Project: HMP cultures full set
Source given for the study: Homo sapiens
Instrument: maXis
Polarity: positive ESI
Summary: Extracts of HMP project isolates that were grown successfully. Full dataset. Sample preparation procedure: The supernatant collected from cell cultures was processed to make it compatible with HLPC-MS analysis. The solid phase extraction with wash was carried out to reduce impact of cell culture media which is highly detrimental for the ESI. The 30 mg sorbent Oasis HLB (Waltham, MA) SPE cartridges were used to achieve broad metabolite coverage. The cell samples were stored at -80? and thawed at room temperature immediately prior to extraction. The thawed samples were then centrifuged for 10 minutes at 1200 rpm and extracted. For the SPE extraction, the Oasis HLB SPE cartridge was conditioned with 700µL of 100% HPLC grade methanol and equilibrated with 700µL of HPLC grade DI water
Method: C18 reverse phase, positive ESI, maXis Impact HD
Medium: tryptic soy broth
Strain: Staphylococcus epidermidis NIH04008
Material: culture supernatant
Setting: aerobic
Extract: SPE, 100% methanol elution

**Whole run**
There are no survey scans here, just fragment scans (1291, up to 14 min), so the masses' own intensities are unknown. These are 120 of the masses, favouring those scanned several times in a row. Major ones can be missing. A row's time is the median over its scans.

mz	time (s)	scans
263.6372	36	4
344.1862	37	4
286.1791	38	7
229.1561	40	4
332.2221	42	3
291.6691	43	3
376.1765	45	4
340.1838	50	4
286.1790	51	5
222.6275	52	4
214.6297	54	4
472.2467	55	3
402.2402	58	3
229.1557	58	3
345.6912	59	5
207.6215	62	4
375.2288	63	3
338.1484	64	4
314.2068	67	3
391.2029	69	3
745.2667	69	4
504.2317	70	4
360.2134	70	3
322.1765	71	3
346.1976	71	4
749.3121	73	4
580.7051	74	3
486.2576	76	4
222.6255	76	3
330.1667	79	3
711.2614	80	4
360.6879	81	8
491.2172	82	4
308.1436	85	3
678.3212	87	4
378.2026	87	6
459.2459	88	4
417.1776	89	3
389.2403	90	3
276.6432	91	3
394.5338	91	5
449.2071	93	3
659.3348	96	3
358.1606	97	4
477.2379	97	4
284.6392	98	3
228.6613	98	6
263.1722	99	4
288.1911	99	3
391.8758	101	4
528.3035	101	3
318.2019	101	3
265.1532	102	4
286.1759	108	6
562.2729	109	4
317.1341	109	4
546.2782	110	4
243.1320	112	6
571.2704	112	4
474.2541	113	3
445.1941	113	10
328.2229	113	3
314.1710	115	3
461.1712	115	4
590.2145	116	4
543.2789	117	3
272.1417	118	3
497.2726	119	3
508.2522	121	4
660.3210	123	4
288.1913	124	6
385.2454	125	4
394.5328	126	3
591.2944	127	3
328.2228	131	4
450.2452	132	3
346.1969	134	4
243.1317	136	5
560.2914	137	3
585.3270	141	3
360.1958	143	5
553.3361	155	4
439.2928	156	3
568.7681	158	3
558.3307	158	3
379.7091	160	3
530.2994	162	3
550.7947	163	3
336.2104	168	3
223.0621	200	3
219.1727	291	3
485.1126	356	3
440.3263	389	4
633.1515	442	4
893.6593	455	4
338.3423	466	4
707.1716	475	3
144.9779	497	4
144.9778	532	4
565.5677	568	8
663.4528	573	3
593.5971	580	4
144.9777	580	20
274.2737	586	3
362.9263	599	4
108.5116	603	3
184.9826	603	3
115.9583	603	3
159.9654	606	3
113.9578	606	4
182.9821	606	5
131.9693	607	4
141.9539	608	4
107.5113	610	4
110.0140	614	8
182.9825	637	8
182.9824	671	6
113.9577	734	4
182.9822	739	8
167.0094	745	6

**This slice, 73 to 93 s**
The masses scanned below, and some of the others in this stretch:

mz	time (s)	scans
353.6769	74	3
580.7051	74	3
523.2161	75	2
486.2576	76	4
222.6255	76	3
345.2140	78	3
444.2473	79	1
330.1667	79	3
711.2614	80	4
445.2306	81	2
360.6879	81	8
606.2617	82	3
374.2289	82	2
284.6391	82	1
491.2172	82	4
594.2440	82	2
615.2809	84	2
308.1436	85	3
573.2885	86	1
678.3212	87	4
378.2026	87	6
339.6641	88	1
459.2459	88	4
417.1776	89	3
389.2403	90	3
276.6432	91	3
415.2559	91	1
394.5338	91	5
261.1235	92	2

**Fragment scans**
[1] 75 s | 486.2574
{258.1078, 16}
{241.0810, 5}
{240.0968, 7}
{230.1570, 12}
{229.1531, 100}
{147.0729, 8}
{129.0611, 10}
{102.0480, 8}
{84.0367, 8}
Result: Ion formula probably C21H36N5O8+.
Peak assignments: 258.1078 C10H16N3O5+ | 241.0810 C10H13N2O5+ | 240.0968 C10H14N3O4+ | 229.1531 C11H21N2O3+

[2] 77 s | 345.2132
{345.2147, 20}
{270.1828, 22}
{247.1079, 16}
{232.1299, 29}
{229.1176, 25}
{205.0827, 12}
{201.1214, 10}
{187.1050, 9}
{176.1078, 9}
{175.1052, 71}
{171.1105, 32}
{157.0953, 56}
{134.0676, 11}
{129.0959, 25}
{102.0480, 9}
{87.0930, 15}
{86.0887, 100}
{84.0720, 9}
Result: Ion formula probably C15H29N4O5+.

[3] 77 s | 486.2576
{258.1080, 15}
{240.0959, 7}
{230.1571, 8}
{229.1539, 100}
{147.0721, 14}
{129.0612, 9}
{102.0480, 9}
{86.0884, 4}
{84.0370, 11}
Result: Ion formula probably C21H36N5O8+.
Peak assignments: 258.1080 C10H16N3O5+ | 240.0959 C10H14N3O4+ | 229.1539 C11H21N2O3+

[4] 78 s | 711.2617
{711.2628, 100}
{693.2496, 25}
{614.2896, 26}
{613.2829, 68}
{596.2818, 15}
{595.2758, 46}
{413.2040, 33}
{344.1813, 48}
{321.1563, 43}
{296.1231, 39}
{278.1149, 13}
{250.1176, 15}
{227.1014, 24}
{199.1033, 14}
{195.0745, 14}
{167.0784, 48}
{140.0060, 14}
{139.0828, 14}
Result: Mass differences fit H2O to 693.2496, H3PO4 to 613.2829.

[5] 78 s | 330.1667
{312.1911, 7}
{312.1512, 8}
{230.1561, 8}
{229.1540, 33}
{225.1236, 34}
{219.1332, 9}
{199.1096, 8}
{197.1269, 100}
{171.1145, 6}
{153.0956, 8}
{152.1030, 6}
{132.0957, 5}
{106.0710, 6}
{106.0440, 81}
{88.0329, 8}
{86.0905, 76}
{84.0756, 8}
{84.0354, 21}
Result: C14H24N3O6+; most likely C14H23N3O6 as [M+H]+. No structure assigned. Much of the strong signal is not assigned to this ion.

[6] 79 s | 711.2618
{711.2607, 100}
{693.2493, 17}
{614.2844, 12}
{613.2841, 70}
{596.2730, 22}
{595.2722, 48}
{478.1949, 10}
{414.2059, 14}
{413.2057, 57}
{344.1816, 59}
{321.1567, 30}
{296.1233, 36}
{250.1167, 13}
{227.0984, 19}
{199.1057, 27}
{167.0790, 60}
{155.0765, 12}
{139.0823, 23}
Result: Mass differences fit H2O to 693.2493, H3PO4 to 613.2841.

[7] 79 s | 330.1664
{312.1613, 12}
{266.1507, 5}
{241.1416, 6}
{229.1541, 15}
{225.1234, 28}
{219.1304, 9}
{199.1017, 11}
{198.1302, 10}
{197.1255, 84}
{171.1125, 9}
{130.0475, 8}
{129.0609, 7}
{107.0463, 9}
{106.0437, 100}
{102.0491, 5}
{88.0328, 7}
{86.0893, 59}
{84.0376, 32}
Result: Ion formula probably C14H24N3O6+. A better scan would help confirm this. Much of the strong signal is not assigned to this ion.

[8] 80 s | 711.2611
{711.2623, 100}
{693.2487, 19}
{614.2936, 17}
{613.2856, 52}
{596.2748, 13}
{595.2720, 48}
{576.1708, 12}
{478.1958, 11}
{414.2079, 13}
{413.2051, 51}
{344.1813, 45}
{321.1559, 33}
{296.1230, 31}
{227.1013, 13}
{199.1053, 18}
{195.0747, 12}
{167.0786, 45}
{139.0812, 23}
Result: Mass differences fit H2O to 693.2487, H3PO4 to 613.2856.

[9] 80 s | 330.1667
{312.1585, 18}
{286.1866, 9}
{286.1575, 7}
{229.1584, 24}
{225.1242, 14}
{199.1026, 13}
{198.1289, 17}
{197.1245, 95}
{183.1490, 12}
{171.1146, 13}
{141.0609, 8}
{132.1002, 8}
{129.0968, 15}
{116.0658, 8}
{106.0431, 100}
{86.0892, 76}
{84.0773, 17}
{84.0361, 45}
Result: Ion formula probably C14H24N3O6+. A better scan would help confirm this. Much of the strong signal is not assigned to this ion.

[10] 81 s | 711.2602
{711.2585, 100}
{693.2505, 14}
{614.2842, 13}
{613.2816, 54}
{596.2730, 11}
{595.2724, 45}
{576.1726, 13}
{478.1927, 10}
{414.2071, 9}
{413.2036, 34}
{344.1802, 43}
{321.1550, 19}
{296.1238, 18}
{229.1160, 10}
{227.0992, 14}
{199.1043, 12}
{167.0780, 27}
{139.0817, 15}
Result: Mass differences fit H2O to 693.2505, H3PO4 to 613.2816.

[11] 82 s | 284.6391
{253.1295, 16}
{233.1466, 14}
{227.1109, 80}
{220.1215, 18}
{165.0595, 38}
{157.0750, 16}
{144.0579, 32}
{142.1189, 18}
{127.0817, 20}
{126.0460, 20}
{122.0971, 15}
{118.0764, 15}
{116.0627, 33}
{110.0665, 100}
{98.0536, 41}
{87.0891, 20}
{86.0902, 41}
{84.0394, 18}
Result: No annotation.

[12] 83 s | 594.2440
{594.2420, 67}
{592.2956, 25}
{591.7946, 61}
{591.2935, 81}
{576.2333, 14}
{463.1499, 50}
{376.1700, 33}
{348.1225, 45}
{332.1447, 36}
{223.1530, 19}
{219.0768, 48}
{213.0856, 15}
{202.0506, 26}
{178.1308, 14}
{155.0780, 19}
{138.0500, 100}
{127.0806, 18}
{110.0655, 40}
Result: C23H40N5O11S+; most likely C23H39N5O11S as [M+H]+. No structure assigned. A better scan would help confirm this.
Peak assignments: 594.2420 C23H40N5O11S+ (precursor) | 576.2333 C23H38N5O10S+ (loss of H2O) | 376.1700 C15H26N3O8+ | 332.1447 C13H22N3O7+ | 219.0768 C11H11N2O3+ | 213.0856 C9H13N2O4+ | 202.0506 C11H8NO3+

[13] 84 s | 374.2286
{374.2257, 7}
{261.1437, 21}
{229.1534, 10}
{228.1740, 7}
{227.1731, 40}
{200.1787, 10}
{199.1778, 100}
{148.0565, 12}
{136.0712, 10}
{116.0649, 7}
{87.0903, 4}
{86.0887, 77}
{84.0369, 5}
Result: C17H32N3O6+; most likely C17H31N3O6 as [M+H]+. No structure assigned. Much of the strong signal is not assigned to this ion.

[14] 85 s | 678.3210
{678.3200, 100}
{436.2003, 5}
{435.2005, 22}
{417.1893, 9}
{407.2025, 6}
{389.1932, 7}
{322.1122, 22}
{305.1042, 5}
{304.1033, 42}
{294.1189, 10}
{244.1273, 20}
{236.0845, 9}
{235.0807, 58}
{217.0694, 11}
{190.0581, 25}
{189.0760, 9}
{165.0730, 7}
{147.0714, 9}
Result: Ion formula probably C29H44N9O10+.
Peak assignments: 678.3200 C29H44N9O10+ (precursor) | 217.0694 C9H13O6+

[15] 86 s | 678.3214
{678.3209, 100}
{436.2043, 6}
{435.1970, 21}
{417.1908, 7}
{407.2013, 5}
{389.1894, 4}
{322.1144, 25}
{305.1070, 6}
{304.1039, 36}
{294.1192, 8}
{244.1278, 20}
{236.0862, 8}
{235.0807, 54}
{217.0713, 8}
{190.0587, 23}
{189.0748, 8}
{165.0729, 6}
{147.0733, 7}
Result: Ion formula probably C29H44N9O10+.
Peak assignments: 678.3209 C29H44N9O10+ (precursor) | 244.1278 C10H18N3O4+ | 189.0748 C8H13O5+

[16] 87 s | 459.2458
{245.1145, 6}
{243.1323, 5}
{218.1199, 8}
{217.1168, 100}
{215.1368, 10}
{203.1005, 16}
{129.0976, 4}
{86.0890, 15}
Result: Composition C20H35N4O8+; not identified further. A better scan would help confirm this.
Peak assignments: 243.1323 C11H19N2O4+ | 217.1168 C9H17N2O4+ | 215.1368 C10H19N2O3+ | 203.1005 C8H15N2O4+

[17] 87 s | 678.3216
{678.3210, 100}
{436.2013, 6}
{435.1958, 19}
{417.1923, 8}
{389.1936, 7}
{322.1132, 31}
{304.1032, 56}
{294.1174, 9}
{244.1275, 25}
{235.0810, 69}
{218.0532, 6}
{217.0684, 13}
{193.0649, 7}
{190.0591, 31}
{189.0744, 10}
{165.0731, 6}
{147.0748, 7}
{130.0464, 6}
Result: Ion formula probably C29H44N9O10+.
Peak assignments: 678.3210 C29H44N9O10+ (precursor) | 193.0649 C14H9O+ | 189.0744 C8H13O5+

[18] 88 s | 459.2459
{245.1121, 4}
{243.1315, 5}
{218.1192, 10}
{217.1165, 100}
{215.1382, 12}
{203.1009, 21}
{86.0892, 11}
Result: Composition C20H35N4O8+; not identified further. A better scan would help confirm this.
Peak assignments: 245.1121 C10H17N2O5+ | 243.1315 C11H19N2O4+ | 217.1165 C9H17N2O4+ | 215.1382 C10H19N2O3+ | 203.1009 C8H15N2O4+

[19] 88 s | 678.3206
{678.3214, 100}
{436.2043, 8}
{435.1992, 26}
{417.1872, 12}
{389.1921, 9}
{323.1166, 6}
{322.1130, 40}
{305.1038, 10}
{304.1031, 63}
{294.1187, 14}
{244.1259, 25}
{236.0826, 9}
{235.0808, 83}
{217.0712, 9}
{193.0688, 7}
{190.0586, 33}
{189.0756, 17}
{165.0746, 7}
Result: Ion formula probably C29H44N9O10+.
Peak assignments: 678.3214 C29H44N9O10+ (precursor) | 165.0746 C6H13O5+

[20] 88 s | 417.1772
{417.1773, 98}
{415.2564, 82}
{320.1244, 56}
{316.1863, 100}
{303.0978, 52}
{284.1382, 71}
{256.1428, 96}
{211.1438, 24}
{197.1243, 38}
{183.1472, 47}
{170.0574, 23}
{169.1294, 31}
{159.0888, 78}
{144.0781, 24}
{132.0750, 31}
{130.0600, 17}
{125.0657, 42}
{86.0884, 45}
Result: Likely O=C(O)CC(NC(=O)C(Cc1c[nH]c2ccccc12)NC(=O)C1CCCN1)C(=O)O or a close isomer (C20H24N4O6, [M+H]+).
Peak assignments: 417.1773 C20H25N4O6+ (precursor) | 320.1244 C15H18N3O5+ (loss of C5H7NO) | 316.1863 C17H24N4O2+• | 303.0978 C15H15N2O5+ | 284.1382 C16H18N3O2+ | 256.1428 C15H18N3O+ | 211.1438 C11H19N2O2+ | 197.1243 C5H17N4O4+ | 183.1472 C10H19N2O+ | 130.0600 C4H8N3O2+

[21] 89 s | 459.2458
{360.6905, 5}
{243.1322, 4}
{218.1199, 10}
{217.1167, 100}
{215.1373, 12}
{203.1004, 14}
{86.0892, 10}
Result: C20H35N4O8+; most likely C20H34N4O8 as [M+H]+. No structure assigned. A better scan would help confirm this.
Peak assignments: 243.1322 C11H19N2O4+ | 217.1167 C9H17N2O4+ | 215.1373 C10H19N2O3+
Chance of each structure for C20H34N4O8 [M+H]+: CCC(C)C(NC(=O)C(N)CCC(=O)O)C(=O)N1CCCC1C(=O)NC(C(=O)O)C(C)O (in silico): 13% | CC(C)CC(NC(=O)C(N)CCC(=O)O)C(=O)N1CCCC1C(=O)NC(C(=O)O)C(C)O (in silico): 3% | not listed: 84%

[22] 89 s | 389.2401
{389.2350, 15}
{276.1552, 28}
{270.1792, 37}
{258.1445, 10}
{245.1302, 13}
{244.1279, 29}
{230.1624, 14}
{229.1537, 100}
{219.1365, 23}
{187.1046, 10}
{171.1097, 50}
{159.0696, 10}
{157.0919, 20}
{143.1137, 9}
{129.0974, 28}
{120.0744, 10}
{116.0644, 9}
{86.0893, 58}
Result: C17H33N4O6+; most likely C17H32N4O6 as [M+H]+. No structure assigned. A better scan would help confirm this.
Peak assignments: 389.2350 C17H33N4O6+ (precursor) | 276.1552 C11H22N3O5+ | 270.1792 C13H24N3O3+ | 258.1445 C11H20N3O4+ | 244.1279 C10H18N3O4+ | 229.1537 C11H21N2O3+ | 219.1365 C14H19O2+

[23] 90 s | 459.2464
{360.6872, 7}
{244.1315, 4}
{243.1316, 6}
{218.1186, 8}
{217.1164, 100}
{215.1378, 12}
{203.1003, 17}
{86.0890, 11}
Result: C20H35N4O8+; most likely C20H34N4O8 as [M+H]+. No structure assigned.
Peak assignments: 244.1315 C15H18NO2+ | 243.1316 C11H19N2O4+ | 217.1164 C9H17N2O4+ | 215.1378 C10H19N2O3+
Chance of each structure for C20H34N4O8 [M+H]+: CCC(C)C(NC(=O)C(N)CCC(=O)O)C(=O)N1CCCC1C(=O)NC(C(=O)O)C(C)O (in silico): 16% | CC(C)CC(NC(=O)C(N)CCC(=O)O)C(=O)N1CCCC1C(=O)NC(C(=O)O)C(C)O (in silico): 4% | not listed: 80%

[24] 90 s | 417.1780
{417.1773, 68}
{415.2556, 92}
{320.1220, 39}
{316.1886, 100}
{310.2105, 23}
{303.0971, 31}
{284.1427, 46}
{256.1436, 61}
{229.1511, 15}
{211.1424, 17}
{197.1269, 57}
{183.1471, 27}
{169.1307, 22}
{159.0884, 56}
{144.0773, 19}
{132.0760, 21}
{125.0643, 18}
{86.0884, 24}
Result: Likely O=C(O)CC(NC(=O)C(Cc1c[nH]c2ccccc12)NC(=O)C1CCCN1)C(=O)O or a close isomer (C20H24N4O6, [M+H]+).
Peak assignments: 417.1773 C20H25N4O6+ (precursor) | 320.1220 C15H18N3O5+ (loss of C5H7NO) | 316.1886 C17H24N4O2+• | 303.0971 C15H15N2O5+ | 256.1436 C15H18N3O+ | 211.1424 C11H19N2O2+ | 197.1269 C10H17N2O2+ | 144.0773 C5H10N3O2+ | 132.0760 C4H10N3O2+

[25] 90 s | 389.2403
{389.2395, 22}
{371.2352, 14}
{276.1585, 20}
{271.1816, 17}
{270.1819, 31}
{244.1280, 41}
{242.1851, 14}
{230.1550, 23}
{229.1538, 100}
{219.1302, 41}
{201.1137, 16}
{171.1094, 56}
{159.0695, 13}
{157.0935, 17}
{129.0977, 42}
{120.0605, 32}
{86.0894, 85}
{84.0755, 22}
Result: Composition C17H33N4O6+; not identified further. A better scan would help confirm this.

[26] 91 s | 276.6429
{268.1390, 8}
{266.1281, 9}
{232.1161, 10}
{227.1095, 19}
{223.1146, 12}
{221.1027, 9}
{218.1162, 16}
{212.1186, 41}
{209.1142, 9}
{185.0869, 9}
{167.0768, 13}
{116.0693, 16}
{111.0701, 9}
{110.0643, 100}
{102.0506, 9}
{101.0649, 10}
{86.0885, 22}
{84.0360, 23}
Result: Unassigned.

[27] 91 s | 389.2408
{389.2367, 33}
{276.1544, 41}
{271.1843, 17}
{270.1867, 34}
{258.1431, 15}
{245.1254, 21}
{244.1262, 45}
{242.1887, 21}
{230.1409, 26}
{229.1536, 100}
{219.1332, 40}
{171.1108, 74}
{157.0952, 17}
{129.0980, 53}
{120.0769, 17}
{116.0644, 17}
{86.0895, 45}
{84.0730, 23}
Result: Ion formula probably C17H33N4O6+. A better scan would help confirm this.

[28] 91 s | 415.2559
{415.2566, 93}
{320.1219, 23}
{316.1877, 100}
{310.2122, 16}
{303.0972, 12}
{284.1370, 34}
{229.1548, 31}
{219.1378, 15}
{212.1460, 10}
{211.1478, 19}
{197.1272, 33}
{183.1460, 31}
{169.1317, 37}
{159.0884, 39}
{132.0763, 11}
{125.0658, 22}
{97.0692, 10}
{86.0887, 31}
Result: Ion formula probably C19H35N4O6+.
Peak assignments: 415.2566 C19H35N4O6+ (precursor) | 310.2122 C16H28N3O3+ | 284.1370 C16H18N3O2+ | 229.1548 C11H21N2O3+ | 219.1378 C14H19O2+ | 211.1478 C16H19+ | 197.1272 C10H17N2O2+ | 169.1317 C9H17N2O+ | 132.0763 C4H10N3O2+

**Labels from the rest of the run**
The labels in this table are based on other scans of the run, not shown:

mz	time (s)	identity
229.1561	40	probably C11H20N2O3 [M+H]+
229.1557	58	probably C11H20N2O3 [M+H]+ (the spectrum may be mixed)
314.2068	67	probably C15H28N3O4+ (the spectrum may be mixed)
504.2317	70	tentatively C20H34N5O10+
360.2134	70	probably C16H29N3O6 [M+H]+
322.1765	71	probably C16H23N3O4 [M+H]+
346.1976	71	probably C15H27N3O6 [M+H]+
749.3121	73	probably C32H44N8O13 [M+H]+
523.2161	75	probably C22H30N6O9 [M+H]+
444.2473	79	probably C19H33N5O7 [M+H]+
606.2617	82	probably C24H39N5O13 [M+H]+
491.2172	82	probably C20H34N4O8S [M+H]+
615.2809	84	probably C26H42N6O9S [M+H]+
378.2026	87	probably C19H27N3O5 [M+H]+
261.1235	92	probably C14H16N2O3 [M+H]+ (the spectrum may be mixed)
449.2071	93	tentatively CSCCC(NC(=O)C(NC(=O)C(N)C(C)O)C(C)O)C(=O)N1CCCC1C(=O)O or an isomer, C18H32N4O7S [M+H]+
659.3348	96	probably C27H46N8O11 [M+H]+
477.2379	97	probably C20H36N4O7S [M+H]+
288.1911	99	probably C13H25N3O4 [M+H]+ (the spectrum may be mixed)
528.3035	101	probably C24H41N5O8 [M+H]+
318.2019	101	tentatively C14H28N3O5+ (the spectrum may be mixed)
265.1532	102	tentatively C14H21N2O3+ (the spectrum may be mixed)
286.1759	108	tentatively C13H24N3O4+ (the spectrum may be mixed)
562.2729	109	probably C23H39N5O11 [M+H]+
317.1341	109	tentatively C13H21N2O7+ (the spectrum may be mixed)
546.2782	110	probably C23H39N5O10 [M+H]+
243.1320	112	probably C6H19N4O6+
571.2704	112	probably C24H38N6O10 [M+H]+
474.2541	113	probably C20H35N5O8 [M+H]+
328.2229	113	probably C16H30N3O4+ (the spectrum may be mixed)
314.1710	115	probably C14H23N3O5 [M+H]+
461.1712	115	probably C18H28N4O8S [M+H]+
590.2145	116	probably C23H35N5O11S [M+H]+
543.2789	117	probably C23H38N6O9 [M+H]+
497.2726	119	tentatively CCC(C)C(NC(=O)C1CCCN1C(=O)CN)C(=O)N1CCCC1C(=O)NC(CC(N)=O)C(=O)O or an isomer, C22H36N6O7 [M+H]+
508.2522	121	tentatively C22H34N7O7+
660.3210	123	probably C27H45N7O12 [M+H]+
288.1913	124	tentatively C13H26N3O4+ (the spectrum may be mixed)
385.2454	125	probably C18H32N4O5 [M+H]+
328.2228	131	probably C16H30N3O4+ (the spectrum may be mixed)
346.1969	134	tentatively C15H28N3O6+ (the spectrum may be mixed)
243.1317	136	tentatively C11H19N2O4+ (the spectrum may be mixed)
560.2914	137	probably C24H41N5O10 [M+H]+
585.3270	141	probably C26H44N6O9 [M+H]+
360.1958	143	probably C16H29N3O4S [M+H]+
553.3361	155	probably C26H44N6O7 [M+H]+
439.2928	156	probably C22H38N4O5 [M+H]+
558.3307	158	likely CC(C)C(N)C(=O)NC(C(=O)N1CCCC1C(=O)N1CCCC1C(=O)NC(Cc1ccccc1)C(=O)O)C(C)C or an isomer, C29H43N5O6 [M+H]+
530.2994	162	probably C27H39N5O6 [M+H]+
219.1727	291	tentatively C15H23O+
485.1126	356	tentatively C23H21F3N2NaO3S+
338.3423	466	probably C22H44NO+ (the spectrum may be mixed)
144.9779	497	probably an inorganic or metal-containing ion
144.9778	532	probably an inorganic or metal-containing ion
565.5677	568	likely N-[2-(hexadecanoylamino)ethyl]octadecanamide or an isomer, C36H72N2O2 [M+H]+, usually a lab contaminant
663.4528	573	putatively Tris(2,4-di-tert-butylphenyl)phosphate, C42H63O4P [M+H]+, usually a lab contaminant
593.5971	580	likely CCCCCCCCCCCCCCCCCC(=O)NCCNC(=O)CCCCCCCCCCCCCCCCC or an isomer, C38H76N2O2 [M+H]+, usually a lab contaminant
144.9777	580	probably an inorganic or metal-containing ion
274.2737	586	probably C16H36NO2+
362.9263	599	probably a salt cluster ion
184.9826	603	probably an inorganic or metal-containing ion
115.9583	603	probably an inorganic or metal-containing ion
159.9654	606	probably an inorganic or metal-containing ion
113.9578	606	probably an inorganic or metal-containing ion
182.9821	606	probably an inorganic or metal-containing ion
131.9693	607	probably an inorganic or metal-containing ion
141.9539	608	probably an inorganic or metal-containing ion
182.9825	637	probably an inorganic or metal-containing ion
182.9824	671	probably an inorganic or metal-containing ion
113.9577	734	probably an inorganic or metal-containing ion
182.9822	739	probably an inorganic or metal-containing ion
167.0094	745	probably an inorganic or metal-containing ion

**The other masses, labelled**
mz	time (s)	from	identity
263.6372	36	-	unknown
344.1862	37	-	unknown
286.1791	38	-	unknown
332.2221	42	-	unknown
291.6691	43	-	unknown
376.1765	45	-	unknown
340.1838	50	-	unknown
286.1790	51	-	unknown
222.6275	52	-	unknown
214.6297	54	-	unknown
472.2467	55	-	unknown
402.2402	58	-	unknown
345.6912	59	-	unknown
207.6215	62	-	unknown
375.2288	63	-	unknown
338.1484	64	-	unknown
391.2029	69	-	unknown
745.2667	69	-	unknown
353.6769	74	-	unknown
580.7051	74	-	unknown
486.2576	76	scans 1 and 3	tentatively C21H36N5O8+
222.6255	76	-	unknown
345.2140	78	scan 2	tentatively C15H29N4O5+
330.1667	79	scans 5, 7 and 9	probably C14H23N3O6 [M+H]+ (the spectrum may be mixed)
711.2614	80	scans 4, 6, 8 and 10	unknown
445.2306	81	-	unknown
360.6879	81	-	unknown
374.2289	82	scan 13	probably C17H31N3O6 [M+H]+ (the spectrum may be mixed)
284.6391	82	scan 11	unknown
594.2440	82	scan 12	probably C23H39N5O11S [M+H]+
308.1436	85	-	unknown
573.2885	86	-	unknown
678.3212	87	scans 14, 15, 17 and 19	tentatively C29H44N9O10+
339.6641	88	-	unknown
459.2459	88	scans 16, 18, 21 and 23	probably C20H34N4O8 [M+H]+
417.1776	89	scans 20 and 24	likely O=C(O)CC(NC(=O)C(Cc1c[nH]c2ccccc12)NC(=O)C1CCCN1)C(=O)O or an isomer, C20H24N4O6 [M+H]+
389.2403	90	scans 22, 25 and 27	probably C17H32N4O6 [M+H]+
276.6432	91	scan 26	unknown
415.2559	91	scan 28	tentatively C19H35N4O6+
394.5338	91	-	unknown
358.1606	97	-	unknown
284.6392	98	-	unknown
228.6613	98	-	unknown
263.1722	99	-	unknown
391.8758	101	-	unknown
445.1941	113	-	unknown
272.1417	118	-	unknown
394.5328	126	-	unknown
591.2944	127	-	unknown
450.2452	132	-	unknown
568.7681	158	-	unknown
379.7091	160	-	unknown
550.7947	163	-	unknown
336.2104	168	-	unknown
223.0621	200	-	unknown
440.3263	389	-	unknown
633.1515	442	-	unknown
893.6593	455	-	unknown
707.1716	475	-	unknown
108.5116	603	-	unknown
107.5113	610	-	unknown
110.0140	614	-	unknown